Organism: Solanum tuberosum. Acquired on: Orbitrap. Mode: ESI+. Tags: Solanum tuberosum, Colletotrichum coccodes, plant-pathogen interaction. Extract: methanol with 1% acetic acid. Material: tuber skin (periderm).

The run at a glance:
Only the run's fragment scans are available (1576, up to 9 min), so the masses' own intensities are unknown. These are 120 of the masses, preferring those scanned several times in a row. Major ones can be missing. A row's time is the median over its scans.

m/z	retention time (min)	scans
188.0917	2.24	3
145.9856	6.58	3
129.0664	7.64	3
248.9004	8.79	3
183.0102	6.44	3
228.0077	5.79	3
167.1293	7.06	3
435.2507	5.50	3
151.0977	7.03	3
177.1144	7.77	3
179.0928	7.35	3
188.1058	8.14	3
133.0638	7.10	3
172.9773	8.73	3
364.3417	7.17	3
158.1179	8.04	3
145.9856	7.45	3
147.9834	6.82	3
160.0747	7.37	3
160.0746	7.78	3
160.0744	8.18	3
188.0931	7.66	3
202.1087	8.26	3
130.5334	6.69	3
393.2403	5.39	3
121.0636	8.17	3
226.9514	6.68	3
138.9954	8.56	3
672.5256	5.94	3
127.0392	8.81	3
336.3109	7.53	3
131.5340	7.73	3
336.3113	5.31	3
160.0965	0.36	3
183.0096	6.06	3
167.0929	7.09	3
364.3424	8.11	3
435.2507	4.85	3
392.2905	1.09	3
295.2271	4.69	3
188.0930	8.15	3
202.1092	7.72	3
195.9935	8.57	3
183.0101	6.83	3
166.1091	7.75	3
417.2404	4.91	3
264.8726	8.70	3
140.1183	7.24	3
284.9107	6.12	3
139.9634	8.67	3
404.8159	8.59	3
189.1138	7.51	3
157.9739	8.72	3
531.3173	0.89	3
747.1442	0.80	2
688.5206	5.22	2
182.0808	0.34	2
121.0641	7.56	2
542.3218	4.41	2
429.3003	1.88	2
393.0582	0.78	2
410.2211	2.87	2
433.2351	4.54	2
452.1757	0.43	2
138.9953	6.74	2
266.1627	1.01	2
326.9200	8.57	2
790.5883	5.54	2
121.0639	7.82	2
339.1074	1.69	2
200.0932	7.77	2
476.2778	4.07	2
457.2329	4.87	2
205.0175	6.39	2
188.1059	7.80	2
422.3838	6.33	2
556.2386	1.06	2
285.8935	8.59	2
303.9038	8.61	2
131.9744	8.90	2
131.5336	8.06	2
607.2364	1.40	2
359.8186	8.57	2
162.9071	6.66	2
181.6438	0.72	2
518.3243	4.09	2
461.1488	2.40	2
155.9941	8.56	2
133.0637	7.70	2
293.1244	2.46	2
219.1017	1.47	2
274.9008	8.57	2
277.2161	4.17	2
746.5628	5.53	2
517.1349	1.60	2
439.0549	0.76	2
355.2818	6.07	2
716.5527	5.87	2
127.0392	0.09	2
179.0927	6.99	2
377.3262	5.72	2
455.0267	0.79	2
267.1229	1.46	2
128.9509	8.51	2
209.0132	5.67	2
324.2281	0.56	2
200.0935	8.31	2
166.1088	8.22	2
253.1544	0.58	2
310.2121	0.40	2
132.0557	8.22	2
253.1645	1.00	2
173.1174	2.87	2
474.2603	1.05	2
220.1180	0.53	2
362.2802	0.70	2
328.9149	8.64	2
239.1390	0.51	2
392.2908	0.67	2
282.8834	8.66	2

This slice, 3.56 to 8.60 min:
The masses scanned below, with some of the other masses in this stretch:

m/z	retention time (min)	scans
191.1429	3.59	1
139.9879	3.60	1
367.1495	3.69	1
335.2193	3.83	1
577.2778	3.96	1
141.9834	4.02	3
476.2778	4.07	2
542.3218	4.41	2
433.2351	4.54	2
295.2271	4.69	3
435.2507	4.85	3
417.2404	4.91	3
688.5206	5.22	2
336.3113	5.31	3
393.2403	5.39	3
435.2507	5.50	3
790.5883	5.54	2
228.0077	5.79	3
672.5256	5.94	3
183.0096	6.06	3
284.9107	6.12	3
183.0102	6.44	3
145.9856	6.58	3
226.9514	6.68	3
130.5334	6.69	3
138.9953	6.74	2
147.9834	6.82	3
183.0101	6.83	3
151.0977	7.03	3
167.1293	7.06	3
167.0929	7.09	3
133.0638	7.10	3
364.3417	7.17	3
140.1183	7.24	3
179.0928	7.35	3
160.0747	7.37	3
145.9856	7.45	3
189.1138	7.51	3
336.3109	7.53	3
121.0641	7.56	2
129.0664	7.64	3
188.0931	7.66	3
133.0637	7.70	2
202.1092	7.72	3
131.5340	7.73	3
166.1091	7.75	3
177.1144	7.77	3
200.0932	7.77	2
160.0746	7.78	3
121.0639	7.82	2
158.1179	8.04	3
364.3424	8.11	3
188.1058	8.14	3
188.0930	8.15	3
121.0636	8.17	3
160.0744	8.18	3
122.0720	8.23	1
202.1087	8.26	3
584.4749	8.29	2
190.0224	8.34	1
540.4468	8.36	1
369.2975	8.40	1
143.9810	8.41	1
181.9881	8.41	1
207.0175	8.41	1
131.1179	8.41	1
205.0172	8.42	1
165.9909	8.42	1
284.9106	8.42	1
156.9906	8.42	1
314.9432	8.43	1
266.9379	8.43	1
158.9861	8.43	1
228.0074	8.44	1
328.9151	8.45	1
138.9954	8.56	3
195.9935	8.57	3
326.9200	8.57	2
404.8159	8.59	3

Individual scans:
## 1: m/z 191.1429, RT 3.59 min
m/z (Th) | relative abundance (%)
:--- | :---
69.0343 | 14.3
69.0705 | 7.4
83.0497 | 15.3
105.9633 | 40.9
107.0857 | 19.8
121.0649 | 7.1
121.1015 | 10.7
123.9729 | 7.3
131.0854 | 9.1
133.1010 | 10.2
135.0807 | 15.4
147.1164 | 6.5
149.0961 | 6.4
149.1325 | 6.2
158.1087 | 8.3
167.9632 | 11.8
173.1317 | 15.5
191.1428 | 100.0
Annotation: Ion C13H19O+, likely [M+H]+ of C13H18O; structure open.
Fragment ions:
m/z 191.1428 C13H19O+ precursor
m/z 158.1087 C12H14+•
m/z 149.1325 C11H17+ (C2H2O lost)
m/z 149.0961 C10H13O+ (C3H6 lost)
m/z 147.1164 C11H15+ (C2H4O lost)
m/z 135.0807 C9H11O+ (C4H8 lost)
m/z 133.1010 C10H13+ (C3H6O lost)
m/z 131.0854 C10H11+ (C3H8O lost)
m/z 121.1015 C9H13+ (C4H6O lost)
m/z 121.0649 C8H9O+ (C5H10 lost)
m/z 107.0857 C8H11+ (C5H8O lost)
m/z 83.0497 C5H7O+ (C8H12 lost)
m/z 69.0705 C5H9+ (C8H10O lost)
m/z 69.0343 C4H5O+ (C9H14 lost)
Candidates for C13H18O [M+H]+, with the chance of each:
Damascenone, CC=CC(=O)C1=C(C)C=CCC1(C)C, p=42%
4-[(E)-but-2-enylidene]-3,5,5-trimethylcyclohex-2-en-1-one, CC=CC=C1C(C)=CC(=O)CC1(C)C, p=19%
1,5,9-trimethylbicyclo[4.3.1]deca-4,8-dien-3-one, CC1=CC(=O)CC2(C)CC1CC=C2C, p=6%
4,8,8a-trimethyl-1,4a,5,6-tetrahydronaphthalen-2-one, CC1=CC(=O)CC2(C)C(C)=CCCC12, p=5%
not listed, p=28%

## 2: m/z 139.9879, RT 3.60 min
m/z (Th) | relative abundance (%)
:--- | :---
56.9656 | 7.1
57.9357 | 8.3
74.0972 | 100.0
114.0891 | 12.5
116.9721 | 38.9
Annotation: Reads as inorganic or metal-containing ion. A better scan would help confirm this.

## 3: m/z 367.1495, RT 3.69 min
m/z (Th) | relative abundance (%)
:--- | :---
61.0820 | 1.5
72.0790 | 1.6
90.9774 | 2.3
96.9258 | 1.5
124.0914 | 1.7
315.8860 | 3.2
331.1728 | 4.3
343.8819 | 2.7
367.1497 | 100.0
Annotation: Best ion formula, uncertain: C17H23N2O7+. The call may need more than this one scan.

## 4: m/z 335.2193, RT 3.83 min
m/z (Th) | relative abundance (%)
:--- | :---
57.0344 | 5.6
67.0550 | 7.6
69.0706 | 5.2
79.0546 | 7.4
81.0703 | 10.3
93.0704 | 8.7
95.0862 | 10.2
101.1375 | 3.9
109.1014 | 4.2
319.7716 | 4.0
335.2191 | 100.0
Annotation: Ion C18H32NaO4+, likely [M+Na]+ of C18H32O4; structure open.
Fragment ions:
m/z 335.2191 C18H32NaO4+ precursor
m/z 109.1014 C8H13+
m/z 95.0862 C7H11+
m/z 93.0704 C7H9+
m/z 81.0703 C6H9+
m/z 79.0546 C6H7+
m/z 69.0706 C5H9+
m/z 67.0550 C5H7+
m/z 57.0344 C3H5O+

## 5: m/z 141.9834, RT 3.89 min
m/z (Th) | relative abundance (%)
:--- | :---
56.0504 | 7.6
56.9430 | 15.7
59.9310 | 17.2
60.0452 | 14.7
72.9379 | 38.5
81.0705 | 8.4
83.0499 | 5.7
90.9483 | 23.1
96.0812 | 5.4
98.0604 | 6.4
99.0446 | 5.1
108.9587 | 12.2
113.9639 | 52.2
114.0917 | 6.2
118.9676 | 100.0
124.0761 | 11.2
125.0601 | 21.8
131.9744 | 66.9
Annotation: Probably not a sample metabolite as such: chromium adduct ion, CrC2H6N2O2+.

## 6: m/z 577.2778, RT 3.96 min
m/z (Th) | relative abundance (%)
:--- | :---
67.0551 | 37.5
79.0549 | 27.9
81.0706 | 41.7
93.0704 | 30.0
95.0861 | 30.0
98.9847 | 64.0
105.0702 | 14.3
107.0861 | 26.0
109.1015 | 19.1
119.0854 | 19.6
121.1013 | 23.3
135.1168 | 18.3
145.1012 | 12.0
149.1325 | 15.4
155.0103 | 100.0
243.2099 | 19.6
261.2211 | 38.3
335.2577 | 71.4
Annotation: Best ion formula, uncertain: C27H46O11P+.
Fragment ions:
m/z 335.2577 C21H35O3+
m/z 261.2211 C18H29O+
m/z 243.2099 C18H27+
m/z 155.0103 C3H8O5P+
m/z 149.1325 C11H17+
m/z 145.1012 C11H13+
m/z 135.1168 C10H15+
m/z 121.1013 C9H13+
m/z 119.0854 C9H11+
m/z 109.1015 C8H13+
m/z 107.0861 C8H11+
m/z 105.0702 C8H9+
m/z 98.9847 H4O4P+
m/z 95.0861 C7H11+
m/z 93.0704 C7H9+
m/z 81.0706 C6H9+
m/z 79.0549 C6H7+
m/z 67.0551 C5H7+

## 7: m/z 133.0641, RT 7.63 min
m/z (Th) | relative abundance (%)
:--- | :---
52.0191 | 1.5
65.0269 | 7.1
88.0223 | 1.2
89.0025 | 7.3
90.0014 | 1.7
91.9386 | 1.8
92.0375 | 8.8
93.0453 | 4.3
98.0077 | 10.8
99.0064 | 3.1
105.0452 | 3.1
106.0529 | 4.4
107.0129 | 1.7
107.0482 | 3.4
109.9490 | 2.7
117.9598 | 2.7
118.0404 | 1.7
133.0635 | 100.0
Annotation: Precursor loses HCN to 106.0529. By mass alone: 105.0452 C6H5N2+, 93.0453 C5H5N2+. No formula scored well. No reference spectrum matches.

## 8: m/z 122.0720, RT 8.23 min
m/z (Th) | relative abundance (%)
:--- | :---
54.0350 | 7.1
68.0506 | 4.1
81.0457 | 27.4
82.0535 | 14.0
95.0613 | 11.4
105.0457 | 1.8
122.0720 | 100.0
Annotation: Best ion formula, uncertain: C6H8N3+. A better scan would help confirm this.
Fragment ions:
m/z 122.0720 C6H8N3+ precursor
m/z 105.0457 C6H5N2+ (NH3 lost)
m/z 95.0613 C5H7N2+ (HCN lost)
m/z 81.0457 C4H5N2+ (C2H3N lost)
m/z 68.0506 C4H6N+ (C2H2N2 lost)

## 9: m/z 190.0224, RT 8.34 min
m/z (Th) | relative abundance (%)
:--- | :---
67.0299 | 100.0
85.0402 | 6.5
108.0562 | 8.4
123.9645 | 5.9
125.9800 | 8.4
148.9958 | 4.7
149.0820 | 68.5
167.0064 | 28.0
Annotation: By mass alone: 67.0299 C3H3N2+. No formula scored well. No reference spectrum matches.

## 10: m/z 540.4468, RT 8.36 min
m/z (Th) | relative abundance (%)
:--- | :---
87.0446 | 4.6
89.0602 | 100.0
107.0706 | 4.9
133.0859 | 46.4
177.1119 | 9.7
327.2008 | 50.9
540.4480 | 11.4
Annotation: [M+NH4]+ of C28H58O8; a weak lead is CCCCCCCCCCCCCCOCCOCCOCCOCCOCCOCCOCCO or something close to it. Class: Organooxygen compounds.
Fragment ions:
m/z 540.4480 C28H62NO8+ precursor
m/z 327.2008 C14H31O8+
m/z 107.0706 C4H11O3+
m/z 87.0446 C4H7O2+

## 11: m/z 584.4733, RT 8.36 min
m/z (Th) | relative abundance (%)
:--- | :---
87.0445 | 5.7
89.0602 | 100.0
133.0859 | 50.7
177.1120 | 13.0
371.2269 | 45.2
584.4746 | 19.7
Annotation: [M+NH4]+ of C30H62O9; a weak lead is CCCCCCCCCCCCCCOCCOCCOCCOCCOCCOCCOCCOCCO or something close to it. Class: Organooxygen compounds.
Fragment ions:
m/z 584.4746 C30H66NO9+ precursor
m/z 371.2269 C16H35O9+
m/z 177.1120 C8H17O4+
m/z 133.0859 C6H13O3+
m/z 89.0602 C4H9O2+
m/z 87.0445 C4H7O2+

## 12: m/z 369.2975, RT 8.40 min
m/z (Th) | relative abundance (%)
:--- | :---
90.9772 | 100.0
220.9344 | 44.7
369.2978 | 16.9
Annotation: Ion formula C20H42NaO4+; adduct and structure open. This ion alone may not settle the call. Some main peaks are unassigned, so the spectrum may be mixed.

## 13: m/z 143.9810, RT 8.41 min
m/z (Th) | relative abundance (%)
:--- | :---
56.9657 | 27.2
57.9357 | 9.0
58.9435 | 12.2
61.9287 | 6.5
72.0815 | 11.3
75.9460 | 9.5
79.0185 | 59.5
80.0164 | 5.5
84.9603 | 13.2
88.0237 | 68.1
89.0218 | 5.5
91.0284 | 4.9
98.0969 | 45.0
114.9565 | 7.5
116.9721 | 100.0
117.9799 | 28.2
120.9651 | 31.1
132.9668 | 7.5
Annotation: Reads as inorganic or metal-containing ion. A better scan would help confirm this.

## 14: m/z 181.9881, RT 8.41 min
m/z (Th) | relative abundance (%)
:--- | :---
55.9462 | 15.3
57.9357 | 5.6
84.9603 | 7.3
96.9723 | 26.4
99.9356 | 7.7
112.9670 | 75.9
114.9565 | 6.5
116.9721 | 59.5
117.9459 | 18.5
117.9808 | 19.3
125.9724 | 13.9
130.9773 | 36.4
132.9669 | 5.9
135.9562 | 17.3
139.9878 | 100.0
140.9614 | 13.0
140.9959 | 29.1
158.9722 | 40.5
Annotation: Reads as inorganic or metal-containing ion.

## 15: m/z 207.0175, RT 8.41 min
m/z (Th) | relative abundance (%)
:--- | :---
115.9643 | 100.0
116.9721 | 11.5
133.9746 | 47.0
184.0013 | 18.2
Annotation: Reads as inorganic or metal-containing ion. A better scan would help confirm this.

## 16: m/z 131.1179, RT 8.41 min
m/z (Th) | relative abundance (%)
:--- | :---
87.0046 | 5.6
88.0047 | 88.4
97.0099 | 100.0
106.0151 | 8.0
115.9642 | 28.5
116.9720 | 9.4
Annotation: Best ion formula, uncertain: C6H15N2O+. Some main peaks are unassigned, so the spectrum may be mixed.

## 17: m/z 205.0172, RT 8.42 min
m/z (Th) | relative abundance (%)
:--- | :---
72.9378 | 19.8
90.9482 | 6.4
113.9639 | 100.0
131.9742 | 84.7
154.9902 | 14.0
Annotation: Reads as inorganic or metal-containing ion.

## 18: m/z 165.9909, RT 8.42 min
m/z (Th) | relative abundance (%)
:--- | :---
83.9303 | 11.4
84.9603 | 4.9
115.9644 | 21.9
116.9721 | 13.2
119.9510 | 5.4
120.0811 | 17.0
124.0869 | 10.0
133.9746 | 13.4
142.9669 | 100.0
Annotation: Reads as inorganic or metal-containing ion.

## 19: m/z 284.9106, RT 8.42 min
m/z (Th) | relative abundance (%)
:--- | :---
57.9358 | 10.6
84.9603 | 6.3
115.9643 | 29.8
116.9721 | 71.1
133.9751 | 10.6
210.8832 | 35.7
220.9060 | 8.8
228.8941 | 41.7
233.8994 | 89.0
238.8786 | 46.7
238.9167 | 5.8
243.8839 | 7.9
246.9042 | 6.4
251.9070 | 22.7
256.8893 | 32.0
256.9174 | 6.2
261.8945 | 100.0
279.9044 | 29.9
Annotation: Reads as inorganic or metal-containing ion.

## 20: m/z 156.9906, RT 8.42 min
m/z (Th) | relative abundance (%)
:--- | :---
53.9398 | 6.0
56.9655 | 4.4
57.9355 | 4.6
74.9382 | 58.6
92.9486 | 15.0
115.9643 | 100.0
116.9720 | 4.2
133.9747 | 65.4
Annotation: Reads as inorganic or metal-containing ion.

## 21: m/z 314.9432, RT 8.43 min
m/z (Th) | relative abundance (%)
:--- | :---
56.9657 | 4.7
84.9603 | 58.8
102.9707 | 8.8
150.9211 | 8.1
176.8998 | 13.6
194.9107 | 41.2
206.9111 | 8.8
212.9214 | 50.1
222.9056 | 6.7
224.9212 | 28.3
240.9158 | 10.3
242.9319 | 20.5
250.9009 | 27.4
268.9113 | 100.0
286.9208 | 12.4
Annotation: Reads as inorganic or metal-containing ion.

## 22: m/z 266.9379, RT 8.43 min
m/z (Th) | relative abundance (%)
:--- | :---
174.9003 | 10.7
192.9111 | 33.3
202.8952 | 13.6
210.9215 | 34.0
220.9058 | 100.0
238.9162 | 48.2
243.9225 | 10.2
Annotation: Reads as inorganic or metal-containing ion.

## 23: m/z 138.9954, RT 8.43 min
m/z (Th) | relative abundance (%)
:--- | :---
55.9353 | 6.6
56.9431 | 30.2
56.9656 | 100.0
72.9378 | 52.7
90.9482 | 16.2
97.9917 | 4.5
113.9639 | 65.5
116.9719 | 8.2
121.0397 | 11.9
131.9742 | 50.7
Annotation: Reads as inorganic or metal-containing ion.

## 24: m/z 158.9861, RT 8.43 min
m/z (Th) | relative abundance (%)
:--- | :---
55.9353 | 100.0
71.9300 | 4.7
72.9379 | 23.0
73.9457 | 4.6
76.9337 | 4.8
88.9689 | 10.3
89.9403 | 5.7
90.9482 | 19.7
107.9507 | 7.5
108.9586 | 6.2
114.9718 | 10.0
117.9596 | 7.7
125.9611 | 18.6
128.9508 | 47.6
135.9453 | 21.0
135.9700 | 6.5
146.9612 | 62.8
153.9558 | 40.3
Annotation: Reads as inorganic or metal-containing ion.

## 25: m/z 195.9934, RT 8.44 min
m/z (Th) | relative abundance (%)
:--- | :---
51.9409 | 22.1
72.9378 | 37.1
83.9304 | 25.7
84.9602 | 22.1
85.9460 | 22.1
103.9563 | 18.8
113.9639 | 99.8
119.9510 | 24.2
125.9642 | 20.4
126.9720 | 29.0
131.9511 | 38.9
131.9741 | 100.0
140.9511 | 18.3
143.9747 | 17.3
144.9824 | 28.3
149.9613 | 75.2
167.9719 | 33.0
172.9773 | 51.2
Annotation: Reads as inorganic or metal-containing ion.

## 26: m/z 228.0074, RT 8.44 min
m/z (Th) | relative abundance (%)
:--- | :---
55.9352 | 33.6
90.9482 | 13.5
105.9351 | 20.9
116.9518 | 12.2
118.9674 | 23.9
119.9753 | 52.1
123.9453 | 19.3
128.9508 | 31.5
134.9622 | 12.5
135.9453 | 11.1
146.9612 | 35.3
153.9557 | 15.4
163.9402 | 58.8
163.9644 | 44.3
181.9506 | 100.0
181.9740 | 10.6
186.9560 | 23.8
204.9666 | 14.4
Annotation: Reads as inorganic or metal-containing ion.

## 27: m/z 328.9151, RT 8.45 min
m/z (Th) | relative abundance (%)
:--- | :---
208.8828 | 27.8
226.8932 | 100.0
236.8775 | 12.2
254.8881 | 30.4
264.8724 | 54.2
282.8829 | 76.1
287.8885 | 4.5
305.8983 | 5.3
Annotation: Reads as inorganic or metal-containing ion.

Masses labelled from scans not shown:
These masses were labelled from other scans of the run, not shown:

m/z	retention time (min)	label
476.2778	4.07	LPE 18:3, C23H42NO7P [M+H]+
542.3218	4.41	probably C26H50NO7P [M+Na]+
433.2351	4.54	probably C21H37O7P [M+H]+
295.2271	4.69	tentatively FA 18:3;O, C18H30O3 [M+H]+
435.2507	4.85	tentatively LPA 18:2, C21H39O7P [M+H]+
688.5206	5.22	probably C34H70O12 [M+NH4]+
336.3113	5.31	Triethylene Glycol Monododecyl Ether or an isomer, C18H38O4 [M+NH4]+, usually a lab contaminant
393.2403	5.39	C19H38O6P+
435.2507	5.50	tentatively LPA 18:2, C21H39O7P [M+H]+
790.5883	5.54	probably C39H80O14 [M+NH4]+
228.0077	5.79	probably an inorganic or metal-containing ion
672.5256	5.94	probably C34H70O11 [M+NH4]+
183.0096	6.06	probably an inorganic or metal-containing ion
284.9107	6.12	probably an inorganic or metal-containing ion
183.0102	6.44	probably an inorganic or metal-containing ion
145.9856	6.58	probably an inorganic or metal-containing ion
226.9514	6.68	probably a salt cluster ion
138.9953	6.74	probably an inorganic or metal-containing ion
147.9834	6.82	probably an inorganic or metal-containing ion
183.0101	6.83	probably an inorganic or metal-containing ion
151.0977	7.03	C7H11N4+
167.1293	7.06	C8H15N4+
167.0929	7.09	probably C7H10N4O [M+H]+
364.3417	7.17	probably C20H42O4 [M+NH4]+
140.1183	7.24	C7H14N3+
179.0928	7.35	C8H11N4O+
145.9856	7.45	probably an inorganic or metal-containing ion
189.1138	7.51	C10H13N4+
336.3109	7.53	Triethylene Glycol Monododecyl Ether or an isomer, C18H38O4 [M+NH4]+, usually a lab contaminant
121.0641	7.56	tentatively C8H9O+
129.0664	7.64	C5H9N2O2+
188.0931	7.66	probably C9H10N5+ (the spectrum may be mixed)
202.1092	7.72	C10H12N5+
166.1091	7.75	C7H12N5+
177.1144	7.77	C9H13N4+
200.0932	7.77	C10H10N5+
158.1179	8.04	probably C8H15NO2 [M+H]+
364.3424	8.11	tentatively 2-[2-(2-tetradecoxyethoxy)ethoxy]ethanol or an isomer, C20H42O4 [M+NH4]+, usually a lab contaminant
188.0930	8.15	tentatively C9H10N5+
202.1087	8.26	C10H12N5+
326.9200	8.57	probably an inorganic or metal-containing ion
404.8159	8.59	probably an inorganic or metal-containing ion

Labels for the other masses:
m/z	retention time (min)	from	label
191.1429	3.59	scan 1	probably C13H18O [M+H]+
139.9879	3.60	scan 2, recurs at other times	probably an inorganic or metal-containing ion (perhaps background, or a peak's tail)
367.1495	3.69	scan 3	tentatively C17H23N2O7+
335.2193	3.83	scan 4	probably C18H32O4 [M+Na]+
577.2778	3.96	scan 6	tentatively C27H46O11P+
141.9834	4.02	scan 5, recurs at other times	probably a chromium adduct ion (perhaps background, or a peak's tail)
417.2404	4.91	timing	probably [M+H-H2O]+ of the molecule that gives 435.2507 (tentatively LPA 18:2)
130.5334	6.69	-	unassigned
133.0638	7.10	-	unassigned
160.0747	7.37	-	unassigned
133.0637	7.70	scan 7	unassigned
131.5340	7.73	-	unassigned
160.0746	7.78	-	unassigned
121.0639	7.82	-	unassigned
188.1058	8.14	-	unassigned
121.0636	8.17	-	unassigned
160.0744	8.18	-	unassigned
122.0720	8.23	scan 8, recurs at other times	tentatively C6H8N3+ (perhaps background, or a peak's tail)
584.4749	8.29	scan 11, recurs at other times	tentatively CCCCCCCCCCCCCCOCCOCCOCCOCCOCCOCCOCCOCCO or an isomer, C30H62O9 [M+NH4]+, usually a lab contaminant (perhaps background, or a peak's tail)
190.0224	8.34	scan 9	unassigned
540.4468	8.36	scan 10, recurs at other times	tentatively CCCCCCCCCCCCCCOCCOCCOCCOCCOCCOCCOCCO or an isomer, C28H58O8 [M+NH4]+, usually a lab contaminant (perhaps background, or a peak's tail)
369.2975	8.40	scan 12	probably C20H42NaO4+ (the spectrum may be mixed)
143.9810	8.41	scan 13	probably an inorganic or metal-containing ion
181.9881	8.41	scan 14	probably an inorganic or metal-containing ion
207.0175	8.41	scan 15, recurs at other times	probably an inorganic or metal-containing ion (perhaps background, or a peak's tail)
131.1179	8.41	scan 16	tentatively C6H15N2O+ (the spectrum may be mixed)
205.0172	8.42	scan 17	probably an inorganic or metal-containing ion
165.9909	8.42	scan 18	probably an inorganic or metal-containing ion
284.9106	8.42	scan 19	probably an inorganic or metal-containing ion
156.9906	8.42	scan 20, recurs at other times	probably an inorganic or metal-containing ion (perhaps background, or a peak's tail)
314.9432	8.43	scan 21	probably an inorganic or metal-containing ion
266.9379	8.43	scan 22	probably an inorganic or metal-containing ion
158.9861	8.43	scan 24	probably an inorganic or metal-containing ion
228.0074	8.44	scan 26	probably an inorganic or metal-containing ion
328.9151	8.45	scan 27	probably an inorganic or metal-containing ion
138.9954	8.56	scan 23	probably an inorganic or metal-containing ion
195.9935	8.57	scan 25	probably an inorganic or metal-containing ion

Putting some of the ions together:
- At 4.85 min, 2 masses probably come from one molecule, tentatively LPA 18:2 (C21H39O7P): 435.2507 [M+H]+ and 417.2404 [M+H-H2O]+.